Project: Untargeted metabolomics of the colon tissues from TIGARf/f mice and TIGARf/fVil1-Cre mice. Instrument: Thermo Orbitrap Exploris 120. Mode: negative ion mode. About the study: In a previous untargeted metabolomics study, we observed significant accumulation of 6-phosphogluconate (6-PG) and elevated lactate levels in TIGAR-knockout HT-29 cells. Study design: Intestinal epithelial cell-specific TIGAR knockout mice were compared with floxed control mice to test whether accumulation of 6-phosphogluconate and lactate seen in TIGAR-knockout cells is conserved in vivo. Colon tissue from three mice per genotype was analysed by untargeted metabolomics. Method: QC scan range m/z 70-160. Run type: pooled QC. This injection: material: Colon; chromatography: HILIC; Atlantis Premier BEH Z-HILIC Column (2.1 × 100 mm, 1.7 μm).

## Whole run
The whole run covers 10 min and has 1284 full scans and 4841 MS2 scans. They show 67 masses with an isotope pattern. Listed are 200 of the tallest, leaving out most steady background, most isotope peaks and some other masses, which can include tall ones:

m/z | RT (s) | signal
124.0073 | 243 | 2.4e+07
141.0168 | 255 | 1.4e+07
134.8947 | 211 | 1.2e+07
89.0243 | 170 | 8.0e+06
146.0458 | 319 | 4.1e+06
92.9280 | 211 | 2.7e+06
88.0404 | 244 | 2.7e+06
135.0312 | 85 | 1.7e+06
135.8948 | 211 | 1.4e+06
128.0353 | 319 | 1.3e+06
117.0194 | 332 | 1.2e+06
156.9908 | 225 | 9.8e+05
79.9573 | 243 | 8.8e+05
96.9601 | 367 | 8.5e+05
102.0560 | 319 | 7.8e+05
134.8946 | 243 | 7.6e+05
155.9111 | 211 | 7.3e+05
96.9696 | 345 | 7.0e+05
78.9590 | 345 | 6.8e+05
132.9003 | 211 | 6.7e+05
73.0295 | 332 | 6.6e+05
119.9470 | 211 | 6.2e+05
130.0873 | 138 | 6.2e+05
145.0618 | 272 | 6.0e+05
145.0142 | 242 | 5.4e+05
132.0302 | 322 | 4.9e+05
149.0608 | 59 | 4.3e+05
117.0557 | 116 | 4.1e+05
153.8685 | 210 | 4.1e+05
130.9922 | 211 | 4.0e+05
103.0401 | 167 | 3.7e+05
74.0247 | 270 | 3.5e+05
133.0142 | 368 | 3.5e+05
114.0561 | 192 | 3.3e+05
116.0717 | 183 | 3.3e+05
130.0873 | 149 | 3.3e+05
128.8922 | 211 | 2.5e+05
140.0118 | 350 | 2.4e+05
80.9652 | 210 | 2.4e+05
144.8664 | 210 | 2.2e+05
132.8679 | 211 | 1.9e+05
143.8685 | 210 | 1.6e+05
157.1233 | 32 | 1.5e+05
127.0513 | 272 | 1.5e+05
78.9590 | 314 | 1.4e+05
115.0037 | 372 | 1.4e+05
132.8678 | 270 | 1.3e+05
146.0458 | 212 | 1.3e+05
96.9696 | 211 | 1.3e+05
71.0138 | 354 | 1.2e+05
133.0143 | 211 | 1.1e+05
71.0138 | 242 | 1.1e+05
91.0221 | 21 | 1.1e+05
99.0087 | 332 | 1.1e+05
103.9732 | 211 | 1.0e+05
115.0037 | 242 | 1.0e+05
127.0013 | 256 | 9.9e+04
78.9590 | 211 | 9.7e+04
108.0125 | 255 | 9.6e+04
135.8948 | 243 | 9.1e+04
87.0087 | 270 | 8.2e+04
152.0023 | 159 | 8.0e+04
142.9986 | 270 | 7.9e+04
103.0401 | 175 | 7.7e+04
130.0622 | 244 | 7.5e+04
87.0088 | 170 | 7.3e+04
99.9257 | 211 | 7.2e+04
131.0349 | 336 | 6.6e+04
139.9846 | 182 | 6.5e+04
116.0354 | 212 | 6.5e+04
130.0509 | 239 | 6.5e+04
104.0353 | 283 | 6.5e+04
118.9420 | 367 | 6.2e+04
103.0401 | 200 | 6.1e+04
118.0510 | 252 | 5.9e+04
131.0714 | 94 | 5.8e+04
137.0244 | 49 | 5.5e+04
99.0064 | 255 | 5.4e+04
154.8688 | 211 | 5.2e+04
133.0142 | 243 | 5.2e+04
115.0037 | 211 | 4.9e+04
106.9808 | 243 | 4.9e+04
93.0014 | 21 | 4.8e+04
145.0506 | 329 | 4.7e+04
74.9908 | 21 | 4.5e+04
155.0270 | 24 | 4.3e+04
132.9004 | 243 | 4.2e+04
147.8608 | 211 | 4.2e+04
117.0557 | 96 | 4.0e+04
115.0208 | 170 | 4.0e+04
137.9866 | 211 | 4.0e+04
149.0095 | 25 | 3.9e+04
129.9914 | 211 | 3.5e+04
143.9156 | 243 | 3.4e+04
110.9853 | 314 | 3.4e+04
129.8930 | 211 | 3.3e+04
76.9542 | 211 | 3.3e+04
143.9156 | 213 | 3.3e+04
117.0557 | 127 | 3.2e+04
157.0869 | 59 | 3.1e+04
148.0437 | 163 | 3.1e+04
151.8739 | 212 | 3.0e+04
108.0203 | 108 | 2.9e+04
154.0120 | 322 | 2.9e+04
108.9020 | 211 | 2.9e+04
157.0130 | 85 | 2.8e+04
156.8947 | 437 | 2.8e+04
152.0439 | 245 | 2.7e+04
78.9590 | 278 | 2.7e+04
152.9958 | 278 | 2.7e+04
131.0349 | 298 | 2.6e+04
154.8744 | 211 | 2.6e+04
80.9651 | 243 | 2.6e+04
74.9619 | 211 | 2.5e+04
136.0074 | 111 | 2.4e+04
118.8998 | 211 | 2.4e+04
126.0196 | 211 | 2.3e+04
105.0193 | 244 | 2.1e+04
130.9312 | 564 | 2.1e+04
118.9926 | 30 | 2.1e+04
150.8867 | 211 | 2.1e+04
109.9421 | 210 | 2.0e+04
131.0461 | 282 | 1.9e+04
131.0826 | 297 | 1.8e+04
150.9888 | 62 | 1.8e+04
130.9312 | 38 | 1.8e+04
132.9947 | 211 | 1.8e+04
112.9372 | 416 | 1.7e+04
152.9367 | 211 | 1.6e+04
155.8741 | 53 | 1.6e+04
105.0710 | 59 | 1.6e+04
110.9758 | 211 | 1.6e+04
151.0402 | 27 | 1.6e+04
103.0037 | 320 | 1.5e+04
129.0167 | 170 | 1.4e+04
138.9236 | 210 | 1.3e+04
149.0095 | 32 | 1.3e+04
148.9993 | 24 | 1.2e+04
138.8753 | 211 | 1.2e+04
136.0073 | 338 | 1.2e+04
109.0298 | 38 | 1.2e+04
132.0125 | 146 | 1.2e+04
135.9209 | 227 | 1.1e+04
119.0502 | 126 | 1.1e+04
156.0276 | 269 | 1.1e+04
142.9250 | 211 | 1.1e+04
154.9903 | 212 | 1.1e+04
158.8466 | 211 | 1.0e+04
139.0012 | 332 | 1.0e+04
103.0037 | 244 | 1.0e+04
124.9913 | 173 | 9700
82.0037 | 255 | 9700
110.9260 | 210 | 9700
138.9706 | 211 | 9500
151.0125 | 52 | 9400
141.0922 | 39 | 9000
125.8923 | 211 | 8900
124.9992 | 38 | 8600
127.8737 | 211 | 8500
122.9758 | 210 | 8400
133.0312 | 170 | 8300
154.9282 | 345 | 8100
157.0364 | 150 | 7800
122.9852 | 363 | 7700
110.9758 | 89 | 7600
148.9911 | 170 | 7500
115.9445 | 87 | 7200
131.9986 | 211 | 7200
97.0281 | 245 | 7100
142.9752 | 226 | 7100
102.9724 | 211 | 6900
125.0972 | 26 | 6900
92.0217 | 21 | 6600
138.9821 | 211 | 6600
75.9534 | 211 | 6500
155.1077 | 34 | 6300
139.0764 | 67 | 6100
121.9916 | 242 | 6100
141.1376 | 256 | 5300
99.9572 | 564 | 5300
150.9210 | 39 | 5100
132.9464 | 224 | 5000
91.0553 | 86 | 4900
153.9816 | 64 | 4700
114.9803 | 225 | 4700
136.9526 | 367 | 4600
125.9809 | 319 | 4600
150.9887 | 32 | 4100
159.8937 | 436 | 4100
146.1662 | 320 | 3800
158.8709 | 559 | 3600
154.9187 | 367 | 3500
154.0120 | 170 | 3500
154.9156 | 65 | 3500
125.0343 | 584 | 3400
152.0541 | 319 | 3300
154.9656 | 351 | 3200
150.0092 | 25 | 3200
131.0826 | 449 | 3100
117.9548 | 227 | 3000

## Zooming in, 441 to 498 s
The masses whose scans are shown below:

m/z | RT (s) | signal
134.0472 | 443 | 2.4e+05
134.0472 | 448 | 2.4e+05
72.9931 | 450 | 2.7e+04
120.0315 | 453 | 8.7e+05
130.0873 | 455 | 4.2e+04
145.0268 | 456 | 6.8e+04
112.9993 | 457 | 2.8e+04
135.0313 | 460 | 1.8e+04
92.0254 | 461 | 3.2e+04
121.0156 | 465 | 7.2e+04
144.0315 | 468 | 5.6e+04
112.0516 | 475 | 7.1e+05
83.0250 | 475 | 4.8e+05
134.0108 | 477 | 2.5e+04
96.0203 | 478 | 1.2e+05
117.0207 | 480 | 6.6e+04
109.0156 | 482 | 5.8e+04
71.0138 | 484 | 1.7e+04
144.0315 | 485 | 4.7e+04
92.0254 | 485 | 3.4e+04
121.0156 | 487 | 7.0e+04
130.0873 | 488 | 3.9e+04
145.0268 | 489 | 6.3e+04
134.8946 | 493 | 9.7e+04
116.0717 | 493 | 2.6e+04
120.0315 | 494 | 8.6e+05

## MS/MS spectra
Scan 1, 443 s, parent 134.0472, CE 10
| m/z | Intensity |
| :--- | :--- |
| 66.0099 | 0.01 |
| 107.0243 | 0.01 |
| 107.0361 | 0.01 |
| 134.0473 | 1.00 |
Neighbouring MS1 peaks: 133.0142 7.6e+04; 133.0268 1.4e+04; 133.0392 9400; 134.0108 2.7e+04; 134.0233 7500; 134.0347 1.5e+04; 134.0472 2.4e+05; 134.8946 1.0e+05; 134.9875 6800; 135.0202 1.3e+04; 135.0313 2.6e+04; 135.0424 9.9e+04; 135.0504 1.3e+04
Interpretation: Ion formula C5H4N5-; adduct and structure open.
Peaks:
107.0361: C4H3N4-
134.0473: C5H4N5- precursor

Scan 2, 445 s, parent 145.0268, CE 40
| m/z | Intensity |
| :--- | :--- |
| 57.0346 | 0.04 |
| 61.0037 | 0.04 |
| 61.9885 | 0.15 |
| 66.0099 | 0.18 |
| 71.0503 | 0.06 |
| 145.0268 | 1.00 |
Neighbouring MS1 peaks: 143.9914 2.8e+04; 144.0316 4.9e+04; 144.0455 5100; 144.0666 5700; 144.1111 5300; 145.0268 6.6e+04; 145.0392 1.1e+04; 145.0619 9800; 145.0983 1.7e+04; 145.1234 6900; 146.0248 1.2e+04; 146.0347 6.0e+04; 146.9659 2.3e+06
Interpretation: Tentative composition C5HN6-. This scan alone may not settle the call.

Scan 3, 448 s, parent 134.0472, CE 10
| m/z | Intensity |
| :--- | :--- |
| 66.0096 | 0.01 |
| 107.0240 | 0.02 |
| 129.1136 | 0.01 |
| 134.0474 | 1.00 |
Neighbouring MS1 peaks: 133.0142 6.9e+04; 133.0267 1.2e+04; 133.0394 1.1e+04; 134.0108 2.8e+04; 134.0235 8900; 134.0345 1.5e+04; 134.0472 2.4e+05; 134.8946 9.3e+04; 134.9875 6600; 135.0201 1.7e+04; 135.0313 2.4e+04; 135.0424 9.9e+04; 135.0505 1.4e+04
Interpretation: Ion formula C5H4N5-; adduct and structure open.

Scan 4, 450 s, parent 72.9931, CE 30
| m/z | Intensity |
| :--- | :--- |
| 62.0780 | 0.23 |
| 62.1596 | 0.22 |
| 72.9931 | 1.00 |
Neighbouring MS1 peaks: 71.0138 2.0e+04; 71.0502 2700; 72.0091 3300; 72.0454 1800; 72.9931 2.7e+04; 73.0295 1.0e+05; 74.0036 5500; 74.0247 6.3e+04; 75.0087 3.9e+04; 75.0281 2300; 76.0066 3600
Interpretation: Ion formula C2HO3-; adduct and structure open. Another ion of the same compound would help confirm this. The spectrum may be mixed.

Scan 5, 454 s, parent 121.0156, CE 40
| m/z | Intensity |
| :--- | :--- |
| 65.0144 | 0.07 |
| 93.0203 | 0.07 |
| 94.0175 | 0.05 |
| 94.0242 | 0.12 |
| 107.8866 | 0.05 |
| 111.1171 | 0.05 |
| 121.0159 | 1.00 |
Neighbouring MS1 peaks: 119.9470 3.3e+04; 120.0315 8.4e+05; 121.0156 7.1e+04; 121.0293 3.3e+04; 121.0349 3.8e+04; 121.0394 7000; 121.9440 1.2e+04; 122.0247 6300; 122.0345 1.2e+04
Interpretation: Tentative composition C4HN4O-. The spectrum may be mixed.

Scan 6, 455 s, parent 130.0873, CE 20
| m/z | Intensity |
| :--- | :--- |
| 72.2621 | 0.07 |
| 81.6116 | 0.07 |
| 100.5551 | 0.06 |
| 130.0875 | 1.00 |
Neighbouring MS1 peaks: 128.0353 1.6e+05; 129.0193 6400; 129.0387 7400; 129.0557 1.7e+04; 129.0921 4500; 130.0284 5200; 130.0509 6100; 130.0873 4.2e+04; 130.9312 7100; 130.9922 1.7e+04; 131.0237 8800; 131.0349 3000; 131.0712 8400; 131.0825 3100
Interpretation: Ion formula C6H12NO2-; adduct and structure open. This scan alone may not settle the call.

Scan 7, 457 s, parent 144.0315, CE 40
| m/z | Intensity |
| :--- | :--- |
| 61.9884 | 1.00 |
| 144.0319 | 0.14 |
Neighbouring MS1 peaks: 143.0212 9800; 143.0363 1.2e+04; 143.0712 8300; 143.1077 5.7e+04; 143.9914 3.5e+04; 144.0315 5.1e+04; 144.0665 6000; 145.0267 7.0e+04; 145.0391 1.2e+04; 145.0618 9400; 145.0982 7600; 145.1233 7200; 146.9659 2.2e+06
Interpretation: Tentative composition C6H2N5-. Some main peaks are unassigned, so the spectrum may be mixed. The spectrum may be mixed.

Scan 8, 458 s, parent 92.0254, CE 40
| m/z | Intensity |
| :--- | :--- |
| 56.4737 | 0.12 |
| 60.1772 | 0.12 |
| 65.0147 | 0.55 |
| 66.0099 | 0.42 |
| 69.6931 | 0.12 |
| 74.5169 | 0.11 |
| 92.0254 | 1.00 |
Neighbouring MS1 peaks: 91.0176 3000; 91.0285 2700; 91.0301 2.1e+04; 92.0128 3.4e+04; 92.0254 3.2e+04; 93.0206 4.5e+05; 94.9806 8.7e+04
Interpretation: Likely formula C4H3N3 ([M-H]-, ion C4H2N3-). The spectrum may be mixed.
Peaks:
65.0147: C3HN2-
92.0254: C4H2N3- precursor

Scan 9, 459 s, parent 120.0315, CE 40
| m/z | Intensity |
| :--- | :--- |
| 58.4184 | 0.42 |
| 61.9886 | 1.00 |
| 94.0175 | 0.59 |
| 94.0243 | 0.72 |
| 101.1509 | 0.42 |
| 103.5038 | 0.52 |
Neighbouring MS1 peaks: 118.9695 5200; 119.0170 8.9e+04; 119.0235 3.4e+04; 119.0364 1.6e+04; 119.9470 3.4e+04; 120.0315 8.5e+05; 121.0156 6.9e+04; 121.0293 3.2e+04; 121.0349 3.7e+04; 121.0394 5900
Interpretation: Tentative composition C4H2N5-. This scan alone may not settle the call. Some main peaks are unassigned, so the spectrum may be mixed.

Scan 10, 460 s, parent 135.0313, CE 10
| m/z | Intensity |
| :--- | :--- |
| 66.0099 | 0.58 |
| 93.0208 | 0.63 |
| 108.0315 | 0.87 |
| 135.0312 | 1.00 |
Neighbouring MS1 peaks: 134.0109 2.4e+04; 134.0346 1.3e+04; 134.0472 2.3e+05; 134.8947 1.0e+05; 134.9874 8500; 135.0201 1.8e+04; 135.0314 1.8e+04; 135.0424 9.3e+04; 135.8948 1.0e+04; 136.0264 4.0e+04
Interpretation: Ion formula C5H3N4O-; adduct and structure open. The spectrum may be mixed.

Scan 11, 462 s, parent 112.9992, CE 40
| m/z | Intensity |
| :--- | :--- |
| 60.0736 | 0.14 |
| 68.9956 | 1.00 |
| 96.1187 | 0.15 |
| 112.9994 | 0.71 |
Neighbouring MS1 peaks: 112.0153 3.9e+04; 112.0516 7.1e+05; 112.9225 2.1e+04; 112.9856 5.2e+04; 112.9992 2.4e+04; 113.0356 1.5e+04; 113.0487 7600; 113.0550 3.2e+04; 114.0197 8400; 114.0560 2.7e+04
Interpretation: Likely formula C3H2N2O3 ([M-H]-, ion C3HN2O3-). The spectrum may be mixed.

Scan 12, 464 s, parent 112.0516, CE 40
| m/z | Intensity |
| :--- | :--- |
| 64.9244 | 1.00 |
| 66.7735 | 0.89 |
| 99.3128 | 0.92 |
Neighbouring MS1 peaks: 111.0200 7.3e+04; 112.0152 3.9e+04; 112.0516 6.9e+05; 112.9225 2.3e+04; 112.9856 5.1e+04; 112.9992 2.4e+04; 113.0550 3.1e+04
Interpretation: Ion formula C4H6N3O-; adduct and structure open. This scan alone may not settle the call. Some main peaks are unassigned, so the spectrum may be mixed.

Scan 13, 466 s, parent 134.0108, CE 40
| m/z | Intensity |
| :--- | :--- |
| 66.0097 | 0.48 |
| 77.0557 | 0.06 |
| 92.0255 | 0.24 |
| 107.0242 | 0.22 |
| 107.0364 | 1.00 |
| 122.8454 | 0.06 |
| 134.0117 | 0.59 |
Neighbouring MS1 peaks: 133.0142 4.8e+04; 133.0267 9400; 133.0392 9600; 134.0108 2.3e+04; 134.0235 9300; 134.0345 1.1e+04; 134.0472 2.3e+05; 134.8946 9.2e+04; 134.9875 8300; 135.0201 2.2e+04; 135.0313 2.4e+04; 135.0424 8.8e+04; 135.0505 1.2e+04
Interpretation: No formula scored well. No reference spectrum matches. The spectrum may be mixed.

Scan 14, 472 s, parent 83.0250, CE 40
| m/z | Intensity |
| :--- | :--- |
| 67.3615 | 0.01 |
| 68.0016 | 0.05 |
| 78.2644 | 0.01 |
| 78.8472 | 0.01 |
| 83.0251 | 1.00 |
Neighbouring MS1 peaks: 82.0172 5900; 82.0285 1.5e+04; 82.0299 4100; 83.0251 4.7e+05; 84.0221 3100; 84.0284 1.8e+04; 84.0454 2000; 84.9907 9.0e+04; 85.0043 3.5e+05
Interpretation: Likely formula C3H4N2O ([M-H]-, ion C3H3N2O-). This scan alone may not settle the call.
Peaks:
68.0016: C2N2O-•
83.0251: C3H3N2O- precursor

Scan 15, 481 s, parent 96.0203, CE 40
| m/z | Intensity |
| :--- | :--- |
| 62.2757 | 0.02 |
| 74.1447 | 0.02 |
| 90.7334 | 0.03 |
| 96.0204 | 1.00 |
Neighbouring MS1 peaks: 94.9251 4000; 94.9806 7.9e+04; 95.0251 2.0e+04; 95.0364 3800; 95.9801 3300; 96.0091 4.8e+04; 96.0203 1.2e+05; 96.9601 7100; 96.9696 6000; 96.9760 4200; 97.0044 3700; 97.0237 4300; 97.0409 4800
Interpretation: Ion formula C3H2N3O-; adduct and structure open. This scan alone may not settle the call.

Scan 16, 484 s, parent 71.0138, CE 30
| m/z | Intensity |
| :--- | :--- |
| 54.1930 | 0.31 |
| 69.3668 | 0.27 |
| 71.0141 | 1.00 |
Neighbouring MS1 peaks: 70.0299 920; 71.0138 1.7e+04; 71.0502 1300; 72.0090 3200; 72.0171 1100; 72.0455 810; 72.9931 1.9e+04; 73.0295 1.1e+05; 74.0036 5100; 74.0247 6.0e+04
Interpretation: Tentative composition C3H3O2-. This scan alone may not settle the call.

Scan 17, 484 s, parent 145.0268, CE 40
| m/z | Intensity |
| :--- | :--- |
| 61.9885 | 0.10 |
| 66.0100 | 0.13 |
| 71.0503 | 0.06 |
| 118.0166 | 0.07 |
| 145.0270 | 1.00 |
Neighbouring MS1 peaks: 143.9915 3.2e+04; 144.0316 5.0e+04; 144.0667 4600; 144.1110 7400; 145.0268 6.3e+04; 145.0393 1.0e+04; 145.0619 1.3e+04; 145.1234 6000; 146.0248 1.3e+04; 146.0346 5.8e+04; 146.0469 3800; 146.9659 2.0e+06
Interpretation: Ion formula C5HN6-; adduct and structure open.

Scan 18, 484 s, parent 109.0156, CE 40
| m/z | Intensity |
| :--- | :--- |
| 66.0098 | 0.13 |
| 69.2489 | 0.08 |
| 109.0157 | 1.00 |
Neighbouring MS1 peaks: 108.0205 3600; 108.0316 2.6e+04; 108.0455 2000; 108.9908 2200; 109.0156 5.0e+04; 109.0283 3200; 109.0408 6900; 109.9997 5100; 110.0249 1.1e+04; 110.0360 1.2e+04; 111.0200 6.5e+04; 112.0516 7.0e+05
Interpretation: Likely formula C3H2N4O ([M-H]-, ion C3HN4O-). This scan alone may not settle the call.

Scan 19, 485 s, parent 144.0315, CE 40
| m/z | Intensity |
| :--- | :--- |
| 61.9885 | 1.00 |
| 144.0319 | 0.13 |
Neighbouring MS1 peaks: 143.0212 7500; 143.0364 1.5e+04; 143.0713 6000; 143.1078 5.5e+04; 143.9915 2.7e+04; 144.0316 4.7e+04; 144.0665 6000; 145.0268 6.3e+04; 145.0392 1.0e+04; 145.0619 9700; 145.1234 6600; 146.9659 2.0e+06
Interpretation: Tentative composition C6H2N5-. Some main peaks are unassigned, so the spectrum may be mixed. The spectrum may be mixed.

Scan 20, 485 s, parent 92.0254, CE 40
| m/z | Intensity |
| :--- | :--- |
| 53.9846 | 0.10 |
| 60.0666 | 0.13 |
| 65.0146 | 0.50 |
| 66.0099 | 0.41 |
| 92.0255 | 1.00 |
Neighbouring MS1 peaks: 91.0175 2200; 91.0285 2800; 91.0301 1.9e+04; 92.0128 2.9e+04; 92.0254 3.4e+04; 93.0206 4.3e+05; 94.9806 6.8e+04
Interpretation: Likely formula C4H3N3 ([M-H]-, ion C4H2N3-).
Peaks:
65.0146: C3HN2-
92.0255: C4H2N3- precursor

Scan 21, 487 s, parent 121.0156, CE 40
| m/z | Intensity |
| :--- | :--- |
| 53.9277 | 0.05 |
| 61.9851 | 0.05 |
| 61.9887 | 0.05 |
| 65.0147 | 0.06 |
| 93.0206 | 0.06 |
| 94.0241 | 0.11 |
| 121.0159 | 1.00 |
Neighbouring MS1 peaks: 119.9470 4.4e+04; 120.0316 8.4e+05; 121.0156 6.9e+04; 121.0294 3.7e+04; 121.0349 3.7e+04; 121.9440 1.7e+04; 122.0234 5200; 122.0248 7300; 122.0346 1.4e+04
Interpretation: Tentative composition C4HN4O-. This scan alone may not settle the call. The spectrum may be mixed.

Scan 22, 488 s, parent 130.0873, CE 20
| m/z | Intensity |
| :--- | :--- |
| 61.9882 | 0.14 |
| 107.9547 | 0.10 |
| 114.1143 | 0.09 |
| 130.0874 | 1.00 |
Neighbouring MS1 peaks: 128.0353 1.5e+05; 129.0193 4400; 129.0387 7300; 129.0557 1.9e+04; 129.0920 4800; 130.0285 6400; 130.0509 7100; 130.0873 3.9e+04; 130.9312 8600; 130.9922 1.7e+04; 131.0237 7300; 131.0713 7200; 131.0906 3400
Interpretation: Tentative composition C6H12NO2-.

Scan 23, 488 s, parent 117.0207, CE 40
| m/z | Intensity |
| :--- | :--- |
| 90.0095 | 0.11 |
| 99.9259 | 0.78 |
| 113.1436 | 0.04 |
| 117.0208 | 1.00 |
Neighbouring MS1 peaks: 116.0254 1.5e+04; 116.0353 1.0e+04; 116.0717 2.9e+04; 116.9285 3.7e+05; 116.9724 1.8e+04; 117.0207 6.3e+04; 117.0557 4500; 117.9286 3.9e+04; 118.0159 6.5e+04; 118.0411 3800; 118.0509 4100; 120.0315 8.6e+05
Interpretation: Likely inorganic or metal-containing ion. This scan alone may not settle the call. The spectrum may be mixed.

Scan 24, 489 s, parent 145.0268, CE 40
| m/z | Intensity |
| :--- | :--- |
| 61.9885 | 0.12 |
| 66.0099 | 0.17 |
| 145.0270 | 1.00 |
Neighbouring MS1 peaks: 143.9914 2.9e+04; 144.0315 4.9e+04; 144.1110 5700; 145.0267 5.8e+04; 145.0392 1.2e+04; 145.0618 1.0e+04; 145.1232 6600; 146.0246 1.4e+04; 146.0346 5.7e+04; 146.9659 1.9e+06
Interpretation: Tentative composition C5HN6-. This scan alone may not settle the call.

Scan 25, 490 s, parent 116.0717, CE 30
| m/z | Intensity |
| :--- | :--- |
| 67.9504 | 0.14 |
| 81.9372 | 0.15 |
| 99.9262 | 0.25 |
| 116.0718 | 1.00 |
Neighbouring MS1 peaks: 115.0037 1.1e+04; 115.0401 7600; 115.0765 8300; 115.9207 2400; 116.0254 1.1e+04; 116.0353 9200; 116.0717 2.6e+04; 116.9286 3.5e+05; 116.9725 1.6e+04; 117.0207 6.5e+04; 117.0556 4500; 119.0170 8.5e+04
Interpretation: Tentative composition C5H10NO2-.

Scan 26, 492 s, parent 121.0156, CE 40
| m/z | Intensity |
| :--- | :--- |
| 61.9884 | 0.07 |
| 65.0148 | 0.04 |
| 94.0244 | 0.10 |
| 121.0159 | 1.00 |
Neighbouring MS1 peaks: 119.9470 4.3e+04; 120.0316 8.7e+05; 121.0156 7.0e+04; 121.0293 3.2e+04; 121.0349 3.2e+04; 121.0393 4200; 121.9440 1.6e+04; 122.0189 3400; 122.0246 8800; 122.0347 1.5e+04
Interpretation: Tentative composition C4HN4O-. This scan alone may not settle the call. The spectrum may be mixed.

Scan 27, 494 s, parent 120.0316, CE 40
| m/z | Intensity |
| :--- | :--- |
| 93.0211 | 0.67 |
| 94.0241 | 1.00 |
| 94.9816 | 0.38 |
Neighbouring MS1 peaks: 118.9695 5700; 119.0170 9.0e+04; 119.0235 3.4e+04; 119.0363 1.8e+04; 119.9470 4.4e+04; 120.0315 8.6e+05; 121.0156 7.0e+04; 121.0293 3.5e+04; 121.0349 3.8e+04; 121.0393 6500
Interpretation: Likely formula C4H3N5 ([M-H]-, ion C4H2N5-). Some main peaks are unassigned, so the spectrum may be mixed.

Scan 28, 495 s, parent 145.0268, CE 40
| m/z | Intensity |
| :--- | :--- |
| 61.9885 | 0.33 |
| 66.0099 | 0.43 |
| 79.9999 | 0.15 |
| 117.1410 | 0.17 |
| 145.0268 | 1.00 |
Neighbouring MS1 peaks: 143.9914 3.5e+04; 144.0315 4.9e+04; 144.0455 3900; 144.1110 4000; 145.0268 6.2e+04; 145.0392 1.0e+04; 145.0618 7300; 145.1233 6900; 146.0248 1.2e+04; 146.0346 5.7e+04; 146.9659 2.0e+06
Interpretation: Tentative composition C5HN6-. This scan alone may not settle the call.

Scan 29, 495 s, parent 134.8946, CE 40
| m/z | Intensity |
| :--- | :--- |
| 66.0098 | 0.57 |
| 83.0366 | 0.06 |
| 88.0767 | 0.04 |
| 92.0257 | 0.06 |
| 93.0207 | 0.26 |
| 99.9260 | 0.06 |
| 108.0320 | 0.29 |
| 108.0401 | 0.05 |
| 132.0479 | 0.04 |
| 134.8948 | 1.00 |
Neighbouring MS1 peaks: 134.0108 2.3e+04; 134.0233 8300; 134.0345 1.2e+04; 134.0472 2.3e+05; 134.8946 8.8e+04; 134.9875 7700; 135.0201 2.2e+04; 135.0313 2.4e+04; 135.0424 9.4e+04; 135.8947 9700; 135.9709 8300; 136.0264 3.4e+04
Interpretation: No formula scored well. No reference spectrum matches. The spectrum may be mixed.

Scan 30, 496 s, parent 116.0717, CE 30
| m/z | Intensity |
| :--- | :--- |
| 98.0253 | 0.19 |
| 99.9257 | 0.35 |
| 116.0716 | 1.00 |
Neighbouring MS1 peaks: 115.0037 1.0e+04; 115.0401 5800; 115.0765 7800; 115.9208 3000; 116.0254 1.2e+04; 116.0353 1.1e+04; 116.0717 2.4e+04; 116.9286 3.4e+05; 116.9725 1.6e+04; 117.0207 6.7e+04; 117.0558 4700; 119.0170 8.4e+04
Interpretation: Likely formula C5H11NO2 ([M-H]-, ion C5H10NO2-). The spectrum may be mixed.

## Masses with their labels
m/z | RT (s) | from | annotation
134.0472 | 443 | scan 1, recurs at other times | C5H4N5- (perhaps background, or a peak's tail)
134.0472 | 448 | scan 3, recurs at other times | C5H4N5- (perhaps background, or a peak's tail)
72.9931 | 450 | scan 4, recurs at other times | probably C2HO3- (the spectrum may be mixed) (perhaps background, or a peak's tail)
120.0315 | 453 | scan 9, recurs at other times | tentatively C4H2N5- (the spectrum may be mixed) (perhaps background, or a peak's tail)
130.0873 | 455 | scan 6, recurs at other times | probably C6H12NO2- (perhaps background, or a peak's tail)
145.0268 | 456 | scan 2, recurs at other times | tentatively C5HN6- (perhaps background, or a peak's tail)
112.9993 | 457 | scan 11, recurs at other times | probably C3H2N2O3 [M-H]- (the spectrum may be mixed) (perhaps background, or a peak's tail)
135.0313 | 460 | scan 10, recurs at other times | C5H3N4O- (the spectrum may be mixed) (perhaps background, or a peak's tail)
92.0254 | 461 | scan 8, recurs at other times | probably C4H3N3 [M-H]- (the spectrum may be mixed) (perhaps background, or a peak's tail)
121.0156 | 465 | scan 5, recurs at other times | tentatively C4HN4O- (the spectrum may be mixed) (perhaps background, or a peak's tail)
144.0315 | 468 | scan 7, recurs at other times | tentatively C6H2N5- (the spectrum may be mixed) (perhaps background, or a peak's tail)
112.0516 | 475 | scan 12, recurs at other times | probably C4H6N3O- (the spectrum may be mixed) (perhaps background, or a peak's tail)
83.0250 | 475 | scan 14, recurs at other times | probably C3H4N2O [M-H]- (perhaps background, or a peak's tail)
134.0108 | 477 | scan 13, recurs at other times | no label (perhaps background, or a peak's tail)
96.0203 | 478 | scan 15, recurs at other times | probably C3H2N3O- (perhaps background, or a peak's tail)
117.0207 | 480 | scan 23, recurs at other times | probably an inorganic or metal-containing ion (perhaps background, or a peak's tail)
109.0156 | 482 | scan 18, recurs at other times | probably C3H2N4O [M-H]- (perhaps background, or a peak's tail)
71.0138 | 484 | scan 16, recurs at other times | tentatively C3H3O2- (perhaps background, or a peak's tail)
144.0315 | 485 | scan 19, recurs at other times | tentatively C6H2N5- (the spectrum may be mixed) (perhaps background, or a peak's tail)
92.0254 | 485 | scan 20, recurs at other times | probably C4H3N3 [M-H]- (perhaps background, or a peak's tail)
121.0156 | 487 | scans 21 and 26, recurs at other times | tentatively C4HN4O- (the spectrum may be mixed) (perhaps background, or a peak's tail)
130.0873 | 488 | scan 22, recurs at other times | tentatively C6H12NO2- (perhaps background, or a peak's tail)
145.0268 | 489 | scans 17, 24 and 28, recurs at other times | probably C5HN6- (perhaps background, or a peak's tail)
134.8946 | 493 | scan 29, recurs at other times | no label (perhaps background, or a peak's tail)
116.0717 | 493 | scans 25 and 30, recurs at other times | probably C5H11NO2 [M-H]- (the spectrum may be mixed) (perhaps background, or a peak's tail)
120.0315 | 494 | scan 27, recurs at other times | probably C4H3N5 [M-H]- (the spectrum may be mixed) (perhaps background, or a peak's tail)